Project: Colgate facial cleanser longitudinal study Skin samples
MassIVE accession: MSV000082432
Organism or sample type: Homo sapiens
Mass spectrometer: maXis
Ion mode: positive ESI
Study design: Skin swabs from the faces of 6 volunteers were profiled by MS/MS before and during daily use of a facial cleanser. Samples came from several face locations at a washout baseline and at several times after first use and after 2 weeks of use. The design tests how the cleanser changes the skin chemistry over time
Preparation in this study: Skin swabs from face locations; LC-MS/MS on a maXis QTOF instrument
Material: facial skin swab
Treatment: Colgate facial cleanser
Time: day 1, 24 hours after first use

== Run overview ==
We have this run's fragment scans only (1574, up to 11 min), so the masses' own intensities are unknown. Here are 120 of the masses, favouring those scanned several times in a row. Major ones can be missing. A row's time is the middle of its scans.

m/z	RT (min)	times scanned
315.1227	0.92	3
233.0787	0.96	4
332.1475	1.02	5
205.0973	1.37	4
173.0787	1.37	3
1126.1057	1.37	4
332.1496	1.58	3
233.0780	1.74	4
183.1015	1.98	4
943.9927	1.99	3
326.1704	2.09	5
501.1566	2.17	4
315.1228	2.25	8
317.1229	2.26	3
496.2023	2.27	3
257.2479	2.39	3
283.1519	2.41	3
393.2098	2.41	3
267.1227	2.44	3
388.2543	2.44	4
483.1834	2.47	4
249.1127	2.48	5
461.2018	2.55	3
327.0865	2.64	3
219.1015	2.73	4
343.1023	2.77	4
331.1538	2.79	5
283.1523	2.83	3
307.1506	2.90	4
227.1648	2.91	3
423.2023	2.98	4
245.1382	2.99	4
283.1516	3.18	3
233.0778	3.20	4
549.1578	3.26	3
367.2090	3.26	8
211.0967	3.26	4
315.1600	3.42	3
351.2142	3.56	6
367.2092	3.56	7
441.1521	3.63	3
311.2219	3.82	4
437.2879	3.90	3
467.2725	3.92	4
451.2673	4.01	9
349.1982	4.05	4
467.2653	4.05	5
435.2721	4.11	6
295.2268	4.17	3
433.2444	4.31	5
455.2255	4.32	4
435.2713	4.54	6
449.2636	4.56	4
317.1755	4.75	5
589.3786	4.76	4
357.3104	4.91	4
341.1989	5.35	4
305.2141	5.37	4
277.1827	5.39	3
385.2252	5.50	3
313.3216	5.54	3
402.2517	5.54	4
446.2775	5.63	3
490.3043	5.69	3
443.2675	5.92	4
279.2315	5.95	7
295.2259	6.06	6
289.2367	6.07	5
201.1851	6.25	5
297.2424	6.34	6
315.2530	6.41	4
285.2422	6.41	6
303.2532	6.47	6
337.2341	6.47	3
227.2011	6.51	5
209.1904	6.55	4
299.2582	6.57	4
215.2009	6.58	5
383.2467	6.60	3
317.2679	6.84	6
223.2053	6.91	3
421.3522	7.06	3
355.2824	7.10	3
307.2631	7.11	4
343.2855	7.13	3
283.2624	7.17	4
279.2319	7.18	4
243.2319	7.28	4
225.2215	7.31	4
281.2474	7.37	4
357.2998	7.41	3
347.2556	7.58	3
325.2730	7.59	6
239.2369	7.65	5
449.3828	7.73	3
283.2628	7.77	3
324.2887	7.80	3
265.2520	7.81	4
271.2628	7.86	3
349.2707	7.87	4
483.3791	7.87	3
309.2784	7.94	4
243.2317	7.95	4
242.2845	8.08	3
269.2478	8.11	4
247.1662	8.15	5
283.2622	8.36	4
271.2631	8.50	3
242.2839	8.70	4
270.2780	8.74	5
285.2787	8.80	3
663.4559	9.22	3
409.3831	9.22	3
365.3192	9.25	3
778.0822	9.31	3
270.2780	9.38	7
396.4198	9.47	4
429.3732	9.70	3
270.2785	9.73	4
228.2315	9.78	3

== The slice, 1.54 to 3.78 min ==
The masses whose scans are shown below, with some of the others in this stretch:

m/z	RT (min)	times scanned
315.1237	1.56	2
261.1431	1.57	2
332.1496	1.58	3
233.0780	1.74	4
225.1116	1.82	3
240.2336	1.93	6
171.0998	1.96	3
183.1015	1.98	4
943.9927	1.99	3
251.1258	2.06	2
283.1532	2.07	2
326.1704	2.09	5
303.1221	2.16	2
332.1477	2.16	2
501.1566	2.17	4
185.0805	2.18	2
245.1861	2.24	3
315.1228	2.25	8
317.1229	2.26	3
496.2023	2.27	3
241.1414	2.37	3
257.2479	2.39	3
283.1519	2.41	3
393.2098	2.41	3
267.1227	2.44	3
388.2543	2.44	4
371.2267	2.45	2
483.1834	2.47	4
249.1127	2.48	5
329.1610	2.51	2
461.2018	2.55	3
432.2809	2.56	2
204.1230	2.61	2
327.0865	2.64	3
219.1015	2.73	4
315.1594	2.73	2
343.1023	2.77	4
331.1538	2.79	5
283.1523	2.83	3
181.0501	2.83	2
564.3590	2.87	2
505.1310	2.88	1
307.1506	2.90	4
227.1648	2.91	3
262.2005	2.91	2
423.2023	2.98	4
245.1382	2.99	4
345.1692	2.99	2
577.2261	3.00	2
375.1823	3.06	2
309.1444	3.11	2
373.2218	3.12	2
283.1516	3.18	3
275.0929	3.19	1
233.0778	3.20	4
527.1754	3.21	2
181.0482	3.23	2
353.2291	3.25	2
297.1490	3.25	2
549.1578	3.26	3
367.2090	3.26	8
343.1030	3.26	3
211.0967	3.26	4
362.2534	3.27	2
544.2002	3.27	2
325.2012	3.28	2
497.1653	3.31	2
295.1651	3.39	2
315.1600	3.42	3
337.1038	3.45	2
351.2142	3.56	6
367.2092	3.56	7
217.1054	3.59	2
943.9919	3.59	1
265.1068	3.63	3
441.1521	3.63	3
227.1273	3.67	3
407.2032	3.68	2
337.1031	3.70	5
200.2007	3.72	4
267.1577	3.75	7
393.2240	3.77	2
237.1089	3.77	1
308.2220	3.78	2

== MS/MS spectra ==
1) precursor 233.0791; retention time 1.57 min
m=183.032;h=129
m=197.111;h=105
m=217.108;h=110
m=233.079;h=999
Best ion formula, uncertain: C11H14NaO4+. This scan alone may not settle the call.

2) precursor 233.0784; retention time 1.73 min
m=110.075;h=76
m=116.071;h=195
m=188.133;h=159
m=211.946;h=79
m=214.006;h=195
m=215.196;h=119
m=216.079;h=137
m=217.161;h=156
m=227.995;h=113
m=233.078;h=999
Best ion formula, uncertain: C11H14NaO4+. This scan alone may not settle the call.

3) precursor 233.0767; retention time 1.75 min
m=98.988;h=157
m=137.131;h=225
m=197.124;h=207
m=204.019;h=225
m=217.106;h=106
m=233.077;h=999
Best ion formula, uncertain: C11H14NaO4+. This scan alone may not settle the call.

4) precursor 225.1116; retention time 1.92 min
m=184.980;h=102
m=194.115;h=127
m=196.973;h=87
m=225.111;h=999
Best ion formula, uncertain: C12H17O4+. This scan alone may not settle the call.

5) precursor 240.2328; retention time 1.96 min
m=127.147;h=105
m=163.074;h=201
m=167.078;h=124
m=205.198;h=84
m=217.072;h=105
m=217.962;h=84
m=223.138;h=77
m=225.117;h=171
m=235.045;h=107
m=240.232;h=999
Best ion formula, uncertain: C15H30NO+. This scan alone may not settle the call.

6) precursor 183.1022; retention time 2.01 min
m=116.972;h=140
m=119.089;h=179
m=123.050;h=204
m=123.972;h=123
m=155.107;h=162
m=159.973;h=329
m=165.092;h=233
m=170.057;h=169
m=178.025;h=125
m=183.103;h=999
Composition C10H15O3+; not identified further. This scan alone may not settle the call.

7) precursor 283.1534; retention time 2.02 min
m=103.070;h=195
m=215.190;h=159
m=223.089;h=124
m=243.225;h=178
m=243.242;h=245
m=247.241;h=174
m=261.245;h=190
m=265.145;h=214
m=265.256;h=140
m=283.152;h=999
Best ion formula, uncertain: C15H23O5+. This scan alone may not settle the call. Much of the strong signal is not assigned to this ion.

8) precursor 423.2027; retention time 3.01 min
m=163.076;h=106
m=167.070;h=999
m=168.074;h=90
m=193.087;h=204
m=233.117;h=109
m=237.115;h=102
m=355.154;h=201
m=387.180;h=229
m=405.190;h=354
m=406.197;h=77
Composition C22H31O8+; not identified further. Likely class: Dibenzylbutane lignans. Possibly formed in the source.
Peaks: 405.190 = C22H29O7+ (loss of H2O) | 387.180 = C22H27O6+ (loss of 2 H2O) | 355.154 = C21H23O5+ | 233.117 = C14H17O3+ | 193.087 = C11H13O3+ | 167.070 = C9H11O3+ | 163.076 = C10H11O2+

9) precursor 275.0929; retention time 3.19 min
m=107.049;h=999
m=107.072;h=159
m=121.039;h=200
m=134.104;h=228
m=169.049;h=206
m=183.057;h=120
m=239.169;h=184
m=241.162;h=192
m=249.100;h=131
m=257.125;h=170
Composition C15H15O5+; not identified further. This scan alone may not settle the call.

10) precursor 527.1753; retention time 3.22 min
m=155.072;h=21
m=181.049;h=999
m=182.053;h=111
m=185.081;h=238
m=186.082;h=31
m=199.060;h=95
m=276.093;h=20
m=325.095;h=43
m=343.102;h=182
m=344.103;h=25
Tentatively COc1cc(C(=O)OCC2OC(Oc3cc(OC)c(OC)c(OC)c3)C(O)C(O)C2O)cc(OC)c1O or a related isomer (C24H30O13, [M+H]+). Likely class: Tannins.
Peaks: 343.102 = C15H19O9+ | 199.060 = C9H11O5+ | 185.081 = C9H13O4+ | 181.049 = C9H9O4+
Possible structures for C24H30O13 [M+H]+ (probability): COc1cc(C(=O)OCC2OC(Oc3cc(OC)c(OC)c(OC)c3)C(O)C(O)C2O)cc(OC)c1O 12% | COc1cc(OC)c(OC2OC(COC(=O)c3cc(OC)c(O)c(OC)c3)C(O)C(O)C2O)c(OC)c1 (in silico) 4% | not listed 84%

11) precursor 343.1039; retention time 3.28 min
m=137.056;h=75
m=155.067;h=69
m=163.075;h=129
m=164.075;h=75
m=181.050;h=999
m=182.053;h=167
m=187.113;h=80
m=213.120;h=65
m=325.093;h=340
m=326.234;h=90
Likely formula C15H18O9 ([M+H]+, ion C15H19O9+). This scan alone may not settle the call.
Peaks: 325.093 = C15H17O8+ (loss of H2O) | 187.113 = C13H15O+ | 181.050 = C9H9O4+ | 163.075 = C10H11O2+

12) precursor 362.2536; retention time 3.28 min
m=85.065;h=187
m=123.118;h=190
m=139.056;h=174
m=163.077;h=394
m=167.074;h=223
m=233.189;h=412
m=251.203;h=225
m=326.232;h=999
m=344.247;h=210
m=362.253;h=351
Best ion formula, uncertain: C18H36NO6+.

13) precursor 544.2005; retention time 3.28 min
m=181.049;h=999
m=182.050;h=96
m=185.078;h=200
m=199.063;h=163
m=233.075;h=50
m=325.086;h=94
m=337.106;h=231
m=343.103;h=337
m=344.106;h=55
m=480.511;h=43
Comes out with scan 10, and the two masses fit one molecule, C24H30O13, as [M+H]+ there and [M+NH4]+ here. The ion is then C24H34NO13+.
Peaks: 343.103 = C15H19O9+ | 181.049 = C9H9O4+
Possible structures for C24H30O13 [M+NH4]+ (probability): COc1cc(C(=O)OCC2OC(Oc3cc(OC)c(OC)c(OC)c3)C(O)C(O)C2O)cc(OC)c1O 16% | not listed 84%

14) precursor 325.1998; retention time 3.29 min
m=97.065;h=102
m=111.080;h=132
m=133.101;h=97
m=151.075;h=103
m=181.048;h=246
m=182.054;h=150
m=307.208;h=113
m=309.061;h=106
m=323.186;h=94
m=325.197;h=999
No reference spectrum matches. No confident formula. Fragments with one fitting formula: 133.101 C10H13+.

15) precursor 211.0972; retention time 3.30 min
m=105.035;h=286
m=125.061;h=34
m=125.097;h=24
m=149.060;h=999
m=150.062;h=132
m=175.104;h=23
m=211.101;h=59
Likely 2-(2-Hydroxyethoxy)ethyl benzoate, O=C(OCCOCCO)c1ccccc1 (C11H14O4, [M+H]+). Likely class: Benzene and substituted derivatives.
Peaks: 149.060 = C9H9O2+ (piece *CCOC(=O)c1ccccc1) | 105.035 = C7H5O+ benzoyl
Possible structures for C11H14O4 [M+H]+ (probability): 2-(2-Hydroxyethoxy)ethyl benzoate, O=C(OCCOCCO)c1ccccc1 75% | not listed 25%

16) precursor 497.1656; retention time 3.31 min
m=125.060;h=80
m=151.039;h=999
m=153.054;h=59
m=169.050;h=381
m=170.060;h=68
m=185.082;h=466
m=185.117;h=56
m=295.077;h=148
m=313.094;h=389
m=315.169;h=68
Tentatively COc1cc(C(=O)OCC2OC(Oc3cc(OC)c(OC)c(OC)c3)C(O)C(O)C2O)ccc1O or a related isomer (C23H28O12, [M+H]+). Likely class: Tannins. This scan alone may not settle the call.
Peaks: 185.117 = C10H17O3+ | 169.050 = C8H9O4+ | 153.054 = C8H9O3+ | 151.039 = C8H7O3+ | 125.060 = C7H9O2+

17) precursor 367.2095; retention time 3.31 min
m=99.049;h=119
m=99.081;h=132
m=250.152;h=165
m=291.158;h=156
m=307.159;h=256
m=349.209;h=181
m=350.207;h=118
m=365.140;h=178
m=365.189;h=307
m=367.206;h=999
Best ion formula, uncertain: C18H32NaO6+. This scan alone may not settle the call.

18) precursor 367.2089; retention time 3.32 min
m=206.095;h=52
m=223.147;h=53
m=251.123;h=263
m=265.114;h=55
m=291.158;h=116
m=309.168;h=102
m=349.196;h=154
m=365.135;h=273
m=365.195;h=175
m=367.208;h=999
Best ion formula, uncertain: C18H32NaO6+. This scan alone may not settle the call.

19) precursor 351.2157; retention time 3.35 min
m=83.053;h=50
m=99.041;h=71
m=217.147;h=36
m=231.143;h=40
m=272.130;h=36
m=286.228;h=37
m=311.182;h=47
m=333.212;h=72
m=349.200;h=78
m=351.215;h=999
Best ion formula, uncertain: C20H31O5+. This scan alone may not settle the call.

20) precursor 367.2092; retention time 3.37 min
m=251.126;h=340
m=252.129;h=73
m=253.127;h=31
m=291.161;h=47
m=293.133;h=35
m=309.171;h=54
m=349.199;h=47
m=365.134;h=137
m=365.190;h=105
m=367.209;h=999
Best ion formula, uncertain: C18H32NaO6+. This scan alone may not settle the call.

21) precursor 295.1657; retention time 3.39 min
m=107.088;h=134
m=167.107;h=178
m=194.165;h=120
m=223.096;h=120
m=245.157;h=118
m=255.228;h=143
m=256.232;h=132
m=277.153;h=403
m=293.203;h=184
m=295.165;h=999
Best ion formula, uncertain: C15H23N2O4+. This scan alone may not settle the call.

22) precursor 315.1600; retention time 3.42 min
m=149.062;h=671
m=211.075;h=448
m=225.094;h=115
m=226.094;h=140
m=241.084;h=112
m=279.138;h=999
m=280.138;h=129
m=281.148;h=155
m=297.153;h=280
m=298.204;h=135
Composition C19H23O4+; not identified further. This scan alone may not settle the call.

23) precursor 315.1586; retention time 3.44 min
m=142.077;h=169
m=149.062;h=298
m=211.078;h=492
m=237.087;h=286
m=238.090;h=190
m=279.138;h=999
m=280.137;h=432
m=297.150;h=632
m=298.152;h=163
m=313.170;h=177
Likely formula C19H22O4 ([M+H]+, ion C19H23O4+). Much of the strong signal is not assigned to this ion.

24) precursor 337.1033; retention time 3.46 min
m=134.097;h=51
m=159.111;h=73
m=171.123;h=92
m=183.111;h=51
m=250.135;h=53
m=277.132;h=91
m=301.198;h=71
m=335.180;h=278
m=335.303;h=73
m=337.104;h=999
Composition C18H18NaO5+; not identified further. Another ion of the same compound would help confirm this.

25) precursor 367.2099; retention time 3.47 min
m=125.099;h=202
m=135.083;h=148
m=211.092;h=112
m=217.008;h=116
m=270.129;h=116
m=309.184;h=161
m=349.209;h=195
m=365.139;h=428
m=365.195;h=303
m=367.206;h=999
Best ion formula, uncertain: C18H32NaO6+. This scan alone may not settle the call.

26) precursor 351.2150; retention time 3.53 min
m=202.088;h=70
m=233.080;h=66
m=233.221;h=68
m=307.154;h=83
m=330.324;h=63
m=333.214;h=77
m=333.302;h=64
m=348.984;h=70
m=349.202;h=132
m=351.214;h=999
Best ion formula, uncertain: C20H31O5+. This scan alone may not settle the call.

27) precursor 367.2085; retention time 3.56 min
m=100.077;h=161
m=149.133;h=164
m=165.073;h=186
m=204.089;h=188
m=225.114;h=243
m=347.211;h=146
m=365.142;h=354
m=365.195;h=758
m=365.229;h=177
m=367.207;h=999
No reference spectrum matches. No confident formula. Fragments with one fitting formula: 149.133 C11H17+, 100.077 C5H10NO+.

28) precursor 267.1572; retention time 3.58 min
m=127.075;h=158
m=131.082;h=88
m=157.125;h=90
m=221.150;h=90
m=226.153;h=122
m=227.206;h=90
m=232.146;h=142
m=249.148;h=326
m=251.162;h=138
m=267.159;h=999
Composition C15H23O4+; not identified further. This scan alone may not settle the call.

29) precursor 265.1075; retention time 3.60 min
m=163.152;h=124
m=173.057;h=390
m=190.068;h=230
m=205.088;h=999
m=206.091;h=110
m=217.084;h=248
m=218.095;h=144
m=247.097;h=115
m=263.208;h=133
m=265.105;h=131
Composition C14H17O5+; not identified further. This scan alone may not settle the call.

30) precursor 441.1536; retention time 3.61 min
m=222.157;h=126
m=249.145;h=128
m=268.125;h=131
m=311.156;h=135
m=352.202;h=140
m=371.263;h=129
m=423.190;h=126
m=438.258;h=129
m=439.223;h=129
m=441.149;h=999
Best ion formula, uncertain: C22H26NaO8+. This scan alone may not settle the call.

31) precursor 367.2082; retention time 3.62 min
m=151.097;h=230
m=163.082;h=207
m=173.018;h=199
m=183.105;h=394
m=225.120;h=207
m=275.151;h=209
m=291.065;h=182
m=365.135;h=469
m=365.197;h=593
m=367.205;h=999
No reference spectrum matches. No confident formula.

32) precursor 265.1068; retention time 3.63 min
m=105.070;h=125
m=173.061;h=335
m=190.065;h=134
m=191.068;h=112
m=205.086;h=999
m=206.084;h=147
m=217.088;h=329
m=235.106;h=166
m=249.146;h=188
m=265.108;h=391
Composition C14H17O5+; not identified further. This scan alone may not settle the call.

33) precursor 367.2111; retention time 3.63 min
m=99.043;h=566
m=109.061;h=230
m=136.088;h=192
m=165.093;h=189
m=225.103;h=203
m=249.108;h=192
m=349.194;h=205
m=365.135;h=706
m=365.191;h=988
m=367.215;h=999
Best ion formula, uncertain: C20H31O6+. This scan alone may not settle the call. Much of the strong signal is not assigned to this ion.

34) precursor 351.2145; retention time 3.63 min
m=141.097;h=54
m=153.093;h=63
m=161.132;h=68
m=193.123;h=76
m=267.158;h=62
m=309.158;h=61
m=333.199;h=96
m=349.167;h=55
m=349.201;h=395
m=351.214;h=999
Composition C20H31O5+; not identified further. This scan alone may not settle the call.

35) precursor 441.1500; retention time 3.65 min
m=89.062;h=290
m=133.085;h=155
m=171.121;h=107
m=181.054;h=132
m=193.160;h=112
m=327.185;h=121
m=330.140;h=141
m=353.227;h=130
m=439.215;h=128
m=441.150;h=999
Best ion formula, uncertain: C22H26NaO8+. This scan alone may not settle the call.

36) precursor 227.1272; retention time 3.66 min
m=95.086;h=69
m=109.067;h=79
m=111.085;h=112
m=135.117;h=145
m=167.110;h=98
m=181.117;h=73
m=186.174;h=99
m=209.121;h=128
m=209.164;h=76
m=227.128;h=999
Best ion formula, uncertain: C12H19O4+.

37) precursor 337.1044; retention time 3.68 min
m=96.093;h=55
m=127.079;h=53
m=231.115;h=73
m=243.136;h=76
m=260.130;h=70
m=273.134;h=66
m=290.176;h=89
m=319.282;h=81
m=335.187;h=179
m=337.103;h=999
Best ion formula, uncertain: C18H18NaO5+. Another ion of the same compound would help confirm this.

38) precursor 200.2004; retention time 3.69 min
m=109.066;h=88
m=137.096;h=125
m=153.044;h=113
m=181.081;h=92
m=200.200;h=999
Best ion formula, uncertain: C12H26NO+.

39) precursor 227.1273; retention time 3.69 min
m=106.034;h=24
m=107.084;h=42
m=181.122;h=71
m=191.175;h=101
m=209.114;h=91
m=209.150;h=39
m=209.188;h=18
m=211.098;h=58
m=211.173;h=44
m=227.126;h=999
Best ion formula, uncertain: C12H19O4+.

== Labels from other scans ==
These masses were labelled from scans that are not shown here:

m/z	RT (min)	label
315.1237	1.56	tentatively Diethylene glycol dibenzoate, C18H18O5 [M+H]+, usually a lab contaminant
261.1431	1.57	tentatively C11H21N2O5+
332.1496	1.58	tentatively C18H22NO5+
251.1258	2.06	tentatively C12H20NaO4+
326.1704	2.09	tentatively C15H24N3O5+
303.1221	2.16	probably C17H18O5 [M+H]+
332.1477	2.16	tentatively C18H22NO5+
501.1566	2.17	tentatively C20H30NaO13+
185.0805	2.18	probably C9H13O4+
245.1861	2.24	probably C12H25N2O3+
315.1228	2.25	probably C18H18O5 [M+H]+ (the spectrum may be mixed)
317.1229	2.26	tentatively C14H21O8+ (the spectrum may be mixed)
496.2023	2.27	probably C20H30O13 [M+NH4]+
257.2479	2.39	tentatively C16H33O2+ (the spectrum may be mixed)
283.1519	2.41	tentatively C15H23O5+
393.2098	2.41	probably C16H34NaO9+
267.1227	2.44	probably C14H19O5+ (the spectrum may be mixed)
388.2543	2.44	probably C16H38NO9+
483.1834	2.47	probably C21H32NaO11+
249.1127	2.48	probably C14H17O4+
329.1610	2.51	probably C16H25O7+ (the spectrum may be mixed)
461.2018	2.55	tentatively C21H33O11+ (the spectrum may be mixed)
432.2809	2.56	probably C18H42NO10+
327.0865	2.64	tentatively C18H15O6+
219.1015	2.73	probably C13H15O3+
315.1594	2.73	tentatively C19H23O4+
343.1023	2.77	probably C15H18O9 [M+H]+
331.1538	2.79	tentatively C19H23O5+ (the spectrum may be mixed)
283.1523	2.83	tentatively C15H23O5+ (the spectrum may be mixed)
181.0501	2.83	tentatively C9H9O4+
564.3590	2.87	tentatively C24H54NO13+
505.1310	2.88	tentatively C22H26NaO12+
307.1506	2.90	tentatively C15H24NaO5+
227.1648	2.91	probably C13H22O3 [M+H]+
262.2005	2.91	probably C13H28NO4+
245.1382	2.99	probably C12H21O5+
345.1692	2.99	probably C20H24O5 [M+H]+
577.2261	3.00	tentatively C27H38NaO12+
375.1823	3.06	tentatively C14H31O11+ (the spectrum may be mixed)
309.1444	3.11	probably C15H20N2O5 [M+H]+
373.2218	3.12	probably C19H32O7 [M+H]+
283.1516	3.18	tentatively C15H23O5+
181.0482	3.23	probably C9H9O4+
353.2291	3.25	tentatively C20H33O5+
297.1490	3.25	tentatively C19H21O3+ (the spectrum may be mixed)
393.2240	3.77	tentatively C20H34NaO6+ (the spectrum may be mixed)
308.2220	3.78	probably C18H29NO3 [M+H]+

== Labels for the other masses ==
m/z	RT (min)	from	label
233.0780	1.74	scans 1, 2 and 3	tentatively C11H14NaO4+
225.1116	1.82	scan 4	tentatively C12H17O4+
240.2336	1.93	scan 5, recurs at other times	tentatively C15H30NO+ (perhaps background, or a peak's tail)
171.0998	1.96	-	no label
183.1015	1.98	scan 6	probably C10H15O3+
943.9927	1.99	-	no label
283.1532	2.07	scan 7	tentatively C15H23O5+ (the spectrum may be mixed)
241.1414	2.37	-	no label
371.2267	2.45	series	probably a PEG-type polymer or detergent, one of a series 44.026 Da apart in neutral mass
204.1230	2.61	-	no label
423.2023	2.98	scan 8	C22H31O8+
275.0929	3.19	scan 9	probably C15H15O5+
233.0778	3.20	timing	probably [M+Na]+ of the molecule that gives 211.0967 (likely 2-(2-Hydroxyethoxy)ethyl benzoate), usually a lab contaminant
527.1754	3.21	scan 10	tentatively COc1cc(C(=O)OCC2OC(Oc3cc(OC)c(OC)c(OC)c3)C(O)C(O)C2O)cc(OC)c1O or an isomer, C24H30O13 [M+H]+
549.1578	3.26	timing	probably [M+Na]+ of the molecule that gives 527.1754 (C24H30O13)
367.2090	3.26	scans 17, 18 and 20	tentatively C18H32NaO6+
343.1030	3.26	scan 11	probably C15H18O9 [M+H]+
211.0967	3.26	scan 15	likely 2-(2-Hydroxyethoxy)ethyl benzoate, C11H14O4 [M+H]+, usually a lab contaminant
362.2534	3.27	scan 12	tentatively C18H36NO6+
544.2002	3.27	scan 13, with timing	probably [M+NH4]+ of the molecule that gives 527.1754 (C24H30O13)
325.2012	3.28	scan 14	no label
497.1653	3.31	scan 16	tentatively COc1cc(C(=O)OCC2OC(Oc3cc(OC)c(OC)c(OC)c3)C(O)C(O)C2O)ccc1O or an isomer, C23H28O12 [M+H]+
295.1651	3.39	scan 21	tentatively C15H23N2O4+
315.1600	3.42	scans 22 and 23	probably C19H22O4 [M+H]+ (the spectrum may be mixed)
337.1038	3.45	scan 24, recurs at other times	probably C18H18NaO5+ (perhaps background, or a peak's tail)
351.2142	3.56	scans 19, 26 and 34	tentatively C20H31O5+
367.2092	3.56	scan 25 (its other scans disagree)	tentatively C18H32NaO6+
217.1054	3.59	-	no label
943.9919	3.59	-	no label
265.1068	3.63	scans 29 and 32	probably C14H17O5+
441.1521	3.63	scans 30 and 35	tentatively C22H26NaO8+
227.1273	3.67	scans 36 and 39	tentatively C12H19O4+
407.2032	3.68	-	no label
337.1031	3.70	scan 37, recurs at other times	tentatively C18H18NaO5+ (perhaps background, or a peak's tail)
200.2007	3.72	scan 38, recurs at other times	tentatively C12H26NO+ (perhaps background, or a peak's tail)
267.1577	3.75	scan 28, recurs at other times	probably C15H23O4+ (perhaps background, or a peak's tail)
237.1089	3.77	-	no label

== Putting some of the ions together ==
- At 3.21 min, 3 masses probably come from one molecule, tentatively COc1cc(C(=O)OCC2OC(Oc3cc(OC)c(OC)c(OC)c3)C(O)C(O)C2O)cc(OC)c1O or an isomer (C24H30O13): 527.1754 [M+H]+, 549.1578 [M+Na]+ and 544.2002 [M+NH4]+.
- At 3.26 min, 2 masses probably come from one molecule, likely 2-(2-Hydroxyethoxy)ethyl benzoate (C11H14O4), usually a lab contaminant: 211.0967 [M+H]+ and 233.0778 [M+Na]+.